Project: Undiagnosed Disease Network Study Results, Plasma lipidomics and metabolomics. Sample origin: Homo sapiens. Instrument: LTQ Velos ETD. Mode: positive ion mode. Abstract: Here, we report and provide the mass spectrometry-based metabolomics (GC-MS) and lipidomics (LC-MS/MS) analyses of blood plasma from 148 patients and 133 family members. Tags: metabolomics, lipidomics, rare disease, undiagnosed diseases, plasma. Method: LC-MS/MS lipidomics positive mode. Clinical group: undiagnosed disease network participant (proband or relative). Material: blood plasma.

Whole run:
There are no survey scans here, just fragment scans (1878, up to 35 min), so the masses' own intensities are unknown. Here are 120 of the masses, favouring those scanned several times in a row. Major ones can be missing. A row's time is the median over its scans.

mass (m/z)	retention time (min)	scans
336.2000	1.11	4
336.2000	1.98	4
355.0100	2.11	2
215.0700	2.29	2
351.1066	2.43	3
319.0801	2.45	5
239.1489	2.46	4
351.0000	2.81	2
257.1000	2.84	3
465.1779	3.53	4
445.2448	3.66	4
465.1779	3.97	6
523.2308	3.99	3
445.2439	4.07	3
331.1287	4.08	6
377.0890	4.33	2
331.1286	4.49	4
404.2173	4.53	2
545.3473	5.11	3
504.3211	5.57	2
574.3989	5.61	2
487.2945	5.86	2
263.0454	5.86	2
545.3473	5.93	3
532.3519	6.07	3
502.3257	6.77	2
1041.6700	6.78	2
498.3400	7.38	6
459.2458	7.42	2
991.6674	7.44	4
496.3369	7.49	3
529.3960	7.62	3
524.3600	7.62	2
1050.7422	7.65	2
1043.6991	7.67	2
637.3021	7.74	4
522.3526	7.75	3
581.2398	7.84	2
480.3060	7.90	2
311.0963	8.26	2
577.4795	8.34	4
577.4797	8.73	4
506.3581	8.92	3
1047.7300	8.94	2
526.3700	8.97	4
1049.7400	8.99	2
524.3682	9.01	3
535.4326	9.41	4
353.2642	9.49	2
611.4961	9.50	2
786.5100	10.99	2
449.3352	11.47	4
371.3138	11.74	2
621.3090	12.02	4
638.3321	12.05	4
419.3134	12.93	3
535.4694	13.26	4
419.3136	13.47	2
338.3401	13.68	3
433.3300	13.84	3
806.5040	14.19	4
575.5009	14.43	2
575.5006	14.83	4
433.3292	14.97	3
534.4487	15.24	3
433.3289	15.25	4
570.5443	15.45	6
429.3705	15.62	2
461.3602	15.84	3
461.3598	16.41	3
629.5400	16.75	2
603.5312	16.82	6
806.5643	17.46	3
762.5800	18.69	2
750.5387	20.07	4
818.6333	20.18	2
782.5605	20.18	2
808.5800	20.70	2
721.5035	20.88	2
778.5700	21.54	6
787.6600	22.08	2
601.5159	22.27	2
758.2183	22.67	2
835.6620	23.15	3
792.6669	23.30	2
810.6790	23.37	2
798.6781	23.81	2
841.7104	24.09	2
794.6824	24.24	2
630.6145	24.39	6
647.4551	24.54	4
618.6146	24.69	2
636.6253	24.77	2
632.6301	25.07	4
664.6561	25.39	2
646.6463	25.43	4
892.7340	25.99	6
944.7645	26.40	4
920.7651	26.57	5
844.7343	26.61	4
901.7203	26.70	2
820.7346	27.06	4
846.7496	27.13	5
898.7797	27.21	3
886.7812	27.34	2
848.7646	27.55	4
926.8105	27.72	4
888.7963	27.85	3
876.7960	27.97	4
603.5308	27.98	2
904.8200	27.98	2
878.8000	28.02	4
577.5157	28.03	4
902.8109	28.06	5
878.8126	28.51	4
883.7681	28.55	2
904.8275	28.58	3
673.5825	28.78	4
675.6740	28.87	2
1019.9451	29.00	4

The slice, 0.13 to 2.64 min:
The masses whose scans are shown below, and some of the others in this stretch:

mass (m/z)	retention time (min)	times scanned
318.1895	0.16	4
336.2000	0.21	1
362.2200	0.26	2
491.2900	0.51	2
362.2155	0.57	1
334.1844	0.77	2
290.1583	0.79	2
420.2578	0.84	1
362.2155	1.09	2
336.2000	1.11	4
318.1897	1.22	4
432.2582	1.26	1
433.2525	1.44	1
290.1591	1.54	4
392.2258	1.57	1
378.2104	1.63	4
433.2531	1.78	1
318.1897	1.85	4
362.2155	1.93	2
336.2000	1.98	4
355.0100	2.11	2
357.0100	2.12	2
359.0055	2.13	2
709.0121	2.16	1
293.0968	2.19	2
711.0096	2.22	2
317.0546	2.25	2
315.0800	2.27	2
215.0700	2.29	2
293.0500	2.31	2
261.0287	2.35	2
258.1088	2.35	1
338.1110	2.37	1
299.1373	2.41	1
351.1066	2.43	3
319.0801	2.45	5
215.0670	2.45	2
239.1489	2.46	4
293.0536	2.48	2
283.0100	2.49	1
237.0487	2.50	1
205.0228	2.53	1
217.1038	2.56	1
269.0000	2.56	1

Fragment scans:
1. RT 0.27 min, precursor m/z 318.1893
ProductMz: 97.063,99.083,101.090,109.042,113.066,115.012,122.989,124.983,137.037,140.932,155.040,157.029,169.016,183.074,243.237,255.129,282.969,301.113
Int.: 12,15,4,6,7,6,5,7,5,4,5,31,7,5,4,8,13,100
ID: The ion is C15H28NO6+. This scan alone may not settle the call. Much of the strong signal is not assigned to this ion.

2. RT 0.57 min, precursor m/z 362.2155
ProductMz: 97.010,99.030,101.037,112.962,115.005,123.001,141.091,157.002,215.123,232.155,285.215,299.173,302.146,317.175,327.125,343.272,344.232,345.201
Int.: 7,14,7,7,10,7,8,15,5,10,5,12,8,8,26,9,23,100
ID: The ion is C17H32NO7+. This scan alone may not settle the call. Much of the strong signal is not assigned to this ion.

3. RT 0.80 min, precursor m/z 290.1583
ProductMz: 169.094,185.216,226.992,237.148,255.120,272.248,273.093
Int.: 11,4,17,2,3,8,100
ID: The ion is C13H24NO6+. This scan alone may not settle the call. Much of the strong signal is not assigned to this ion.

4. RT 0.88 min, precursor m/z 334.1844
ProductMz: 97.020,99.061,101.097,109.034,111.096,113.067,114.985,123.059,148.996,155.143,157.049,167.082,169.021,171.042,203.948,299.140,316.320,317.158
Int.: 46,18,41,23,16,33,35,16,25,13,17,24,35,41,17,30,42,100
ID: Neutral losses: NH3 to 317.158. Low-mass fragments fit 157.049 C7H9O4+, 155.143 C10H19O+.

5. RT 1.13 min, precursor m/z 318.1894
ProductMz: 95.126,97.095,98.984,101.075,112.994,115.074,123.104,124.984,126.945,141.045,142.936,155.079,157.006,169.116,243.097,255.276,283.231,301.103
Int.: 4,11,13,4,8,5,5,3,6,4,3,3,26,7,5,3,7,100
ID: The ion is C15H28NO6+. This scan alone may not settle the call. Much of the strong signal is not assigned to this ion.

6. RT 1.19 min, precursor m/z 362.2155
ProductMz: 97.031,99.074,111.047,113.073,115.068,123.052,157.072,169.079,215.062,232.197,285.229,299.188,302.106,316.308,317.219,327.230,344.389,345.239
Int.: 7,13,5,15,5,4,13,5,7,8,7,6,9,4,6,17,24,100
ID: The ion is C17H32NO7+. This scan alone may not settle the call. Much of the strong signal is not assigned to this ion.

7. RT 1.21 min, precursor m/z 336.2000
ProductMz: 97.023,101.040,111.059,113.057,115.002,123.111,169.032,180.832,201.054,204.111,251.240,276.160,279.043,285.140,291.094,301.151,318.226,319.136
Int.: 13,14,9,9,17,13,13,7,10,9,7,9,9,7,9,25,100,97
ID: Low-mass fragments fit 115.002 C4H3O4+.

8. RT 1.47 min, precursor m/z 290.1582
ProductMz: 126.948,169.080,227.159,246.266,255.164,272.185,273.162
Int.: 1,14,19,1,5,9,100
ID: The ion is C13H24NO6+. This scan alone may not settle the call. Much of the strong signal is not assigned to this ion.

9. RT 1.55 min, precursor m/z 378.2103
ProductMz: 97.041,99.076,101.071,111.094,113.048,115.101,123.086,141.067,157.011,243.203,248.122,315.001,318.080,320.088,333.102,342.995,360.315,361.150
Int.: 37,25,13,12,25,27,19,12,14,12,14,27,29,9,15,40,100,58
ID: Low-mass fragments fit 101.071 C4H9N2O+.

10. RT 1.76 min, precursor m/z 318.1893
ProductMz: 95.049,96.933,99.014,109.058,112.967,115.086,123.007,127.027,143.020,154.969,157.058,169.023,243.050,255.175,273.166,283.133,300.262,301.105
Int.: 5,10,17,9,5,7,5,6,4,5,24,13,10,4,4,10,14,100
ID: The ion is C15H28NO6+. This scan alone may not settle the call. Much of the strong signal is not assigned to this ion.

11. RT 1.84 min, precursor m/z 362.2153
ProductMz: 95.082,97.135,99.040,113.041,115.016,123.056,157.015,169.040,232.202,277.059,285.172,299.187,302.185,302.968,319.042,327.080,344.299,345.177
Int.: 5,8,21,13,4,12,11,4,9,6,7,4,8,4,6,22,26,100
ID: The ion is C17H32NO7+. This scan alone may not settle the call.

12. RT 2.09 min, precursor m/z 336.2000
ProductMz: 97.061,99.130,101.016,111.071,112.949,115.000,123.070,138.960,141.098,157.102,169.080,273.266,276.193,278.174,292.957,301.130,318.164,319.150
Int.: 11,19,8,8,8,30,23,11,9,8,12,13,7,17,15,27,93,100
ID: Ion formula probably C15H30NO7+. This ion alone may not settle the call. Much of the strong signal is not assigned to this ion.

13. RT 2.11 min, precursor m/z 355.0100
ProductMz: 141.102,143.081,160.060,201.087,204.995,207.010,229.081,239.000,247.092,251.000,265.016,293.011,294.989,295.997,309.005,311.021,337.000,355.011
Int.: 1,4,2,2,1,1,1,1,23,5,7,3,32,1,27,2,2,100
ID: Neutral losses: CH2O2 to 309.005, C2H4O2 to 294.989. Low-mass fragments fit 143.081 C6H11N2O2+.

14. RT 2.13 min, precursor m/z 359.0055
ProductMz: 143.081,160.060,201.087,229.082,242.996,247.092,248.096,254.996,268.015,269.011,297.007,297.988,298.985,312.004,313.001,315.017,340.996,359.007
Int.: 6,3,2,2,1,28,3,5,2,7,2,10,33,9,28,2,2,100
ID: Neutral losses: CH2O2 to 313.001, C2H4O2 to 298.985. Low-mass fragments fit 143.081 C6H11N2O2+.

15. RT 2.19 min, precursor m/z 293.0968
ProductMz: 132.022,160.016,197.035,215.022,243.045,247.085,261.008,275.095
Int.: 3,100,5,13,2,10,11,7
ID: The ion is C10H17N2O8+. This scan alone may not settle the call.

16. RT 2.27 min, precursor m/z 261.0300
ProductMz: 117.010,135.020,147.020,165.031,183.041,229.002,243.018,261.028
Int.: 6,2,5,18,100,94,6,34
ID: Reads as metal adduct ion.

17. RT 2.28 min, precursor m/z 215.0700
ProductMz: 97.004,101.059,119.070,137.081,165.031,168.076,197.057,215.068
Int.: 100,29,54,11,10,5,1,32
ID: Low-mass fragments fit 168.076 C7H10N3O2+, 137.081 C5H13O4+, 119.070 C5H11O3+.

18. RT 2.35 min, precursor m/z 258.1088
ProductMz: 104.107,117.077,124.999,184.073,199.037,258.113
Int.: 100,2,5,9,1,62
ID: Formula candidates: C8H21NO6P+, score 0.55; C10H21KNO4+, score 0.28. Assuming C8H21NO6P+: assigned ions: 184.073 C5H15NO4P+, 124.999 C2H6O4P+, 104.107 C5H14NO+.

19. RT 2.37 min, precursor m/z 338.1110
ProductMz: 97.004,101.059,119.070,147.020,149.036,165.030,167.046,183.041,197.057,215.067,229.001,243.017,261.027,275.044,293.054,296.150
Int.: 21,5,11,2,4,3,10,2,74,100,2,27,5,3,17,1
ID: Formula candidates: C14H22NNaO5P+, score 0.47. Neutral losses: C2H7N to 293.054. Low-mass fragments fit 119.070 C5H11O3+.

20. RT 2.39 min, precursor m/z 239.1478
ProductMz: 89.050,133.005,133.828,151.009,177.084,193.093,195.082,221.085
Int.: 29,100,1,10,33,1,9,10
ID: The ion is C10H23O6+. This scan alone may not settle the call. Much of the strong signal is not assigned to this ion.

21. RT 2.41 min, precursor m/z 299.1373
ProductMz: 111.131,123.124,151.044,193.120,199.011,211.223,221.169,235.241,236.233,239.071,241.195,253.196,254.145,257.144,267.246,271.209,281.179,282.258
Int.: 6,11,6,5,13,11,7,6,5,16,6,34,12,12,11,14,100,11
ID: Ion formula probably C17H19N2O3+. This scan alone may not settle the call. Much of the strong signal is not assigned to this ion.

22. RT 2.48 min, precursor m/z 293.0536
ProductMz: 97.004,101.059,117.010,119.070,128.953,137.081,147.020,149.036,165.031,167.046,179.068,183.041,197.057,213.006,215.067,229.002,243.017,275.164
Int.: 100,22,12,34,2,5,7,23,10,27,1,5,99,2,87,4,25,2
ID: Reads as inorganic or metal-containing ion. This scan alone may not settle the call.

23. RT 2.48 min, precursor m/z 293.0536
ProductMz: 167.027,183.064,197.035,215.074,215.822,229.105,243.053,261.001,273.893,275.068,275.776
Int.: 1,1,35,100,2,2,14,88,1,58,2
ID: Reads as inorganic or metal-containing ion. This scan alone may not settle the call.

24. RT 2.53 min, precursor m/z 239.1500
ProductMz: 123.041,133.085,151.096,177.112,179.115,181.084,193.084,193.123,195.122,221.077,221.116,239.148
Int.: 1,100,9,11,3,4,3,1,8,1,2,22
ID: Tentatively pentaethylene glycol, OCCOCCOCCOCCOCCO or a related isomer (C10H22O6, [M+H]+).
Possible structures for C10H22O6 [M+H]+ (probability):
  pentaethylene glycol, OCCOCCOCCOCCOCCO (0.37)
  other (0.63)
Assigned peaks:
  m/z 239.148 C10H23O6+ (precursor)
  m/z 195.122 C8H19O5+ (loss of C2H4O)
  m/z 177.112 C8H17O4+ (loss of C2H6O2)
  m/z 151.096 C6H15O4+ (loss of C4H8O2)
  m/z 133.085 C6H13O3+

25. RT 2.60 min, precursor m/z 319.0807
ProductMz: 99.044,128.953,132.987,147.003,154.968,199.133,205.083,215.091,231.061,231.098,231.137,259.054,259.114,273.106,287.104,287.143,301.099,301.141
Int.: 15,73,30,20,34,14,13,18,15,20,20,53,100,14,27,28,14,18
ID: Low-mass fragments fit 99.044 C5H7O2+.

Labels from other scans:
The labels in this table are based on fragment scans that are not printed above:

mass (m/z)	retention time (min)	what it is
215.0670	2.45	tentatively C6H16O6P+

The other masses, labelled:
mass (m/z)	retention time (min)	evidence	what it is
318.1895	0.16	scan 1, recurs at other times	probably C15H28NO6+ (the spectrum may be mixed) (perhaps background, or a peak's tail)
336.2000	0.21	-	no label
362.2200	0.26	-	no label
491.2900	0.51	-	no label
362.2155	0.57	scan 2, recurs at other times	probably C17H32NO7+ (the spectrum may be mixed) (perhaps background, or a peak's tail)
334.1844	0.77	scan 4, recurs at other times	no label (perhaps background, or a peak's tail)
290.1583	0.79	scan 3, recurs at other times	probably C13H24NO6+ (the spectrum may be mixed) (perhaps background, or a peak's tail)
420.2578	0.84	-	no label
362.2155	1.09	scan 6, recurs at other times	probably C17H32NO7+ (the spectrum may be mixed) (perhaps background, or a peak's tail)
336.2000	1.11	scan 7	no label
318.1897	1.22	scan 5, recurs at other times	probably C15H28NO6+ (the spectrum may be mixed) (perhaps background, or a peak's tail)
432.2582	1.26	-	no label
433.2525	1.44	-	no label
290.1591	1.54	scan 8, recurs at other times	probably C13H24NO6+ (the spectrum may be mixed) (perhaps background, or a peak's tail)
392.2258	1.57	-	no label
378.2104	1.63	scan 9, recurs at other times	no label (perhaps background, or a peak's tail)
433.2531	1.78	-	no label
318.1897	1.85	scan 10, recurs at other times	probably C15H28NO6+ (the spectrum may be mixed) (perhaps background, or a peak's tail)
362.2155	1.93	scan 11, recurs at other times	probably C17H32NO7+ (perhaps background, or a peak's tail)
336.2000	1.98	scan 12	tentatively C15H30NO7+ (the spectrum may be mixed)
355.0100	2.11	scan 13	no label
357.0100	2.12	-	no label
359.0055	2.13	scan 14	no label
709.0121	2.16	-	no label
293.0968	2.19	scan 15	probably C10H17N2O8+
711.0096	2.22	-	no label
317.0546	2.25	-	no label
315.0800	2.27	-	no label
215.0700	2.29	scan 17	no label
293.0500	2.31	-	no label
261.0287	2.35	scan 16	probably a metal adduct ion
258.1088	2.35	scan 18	no label
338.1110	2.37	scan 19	no label
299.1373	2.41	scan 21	tentatively C17H19N2O3+ (the spectrum may be mixed)
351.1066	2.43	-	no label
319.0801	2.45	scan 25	no label
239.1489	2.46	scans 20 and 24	tentatively pentaethylene glycol or an isomer, C10H22O6 [M+H]+, usually a lab contaminant
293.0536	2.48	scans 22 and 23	probably an inorganic or metal-containing ion
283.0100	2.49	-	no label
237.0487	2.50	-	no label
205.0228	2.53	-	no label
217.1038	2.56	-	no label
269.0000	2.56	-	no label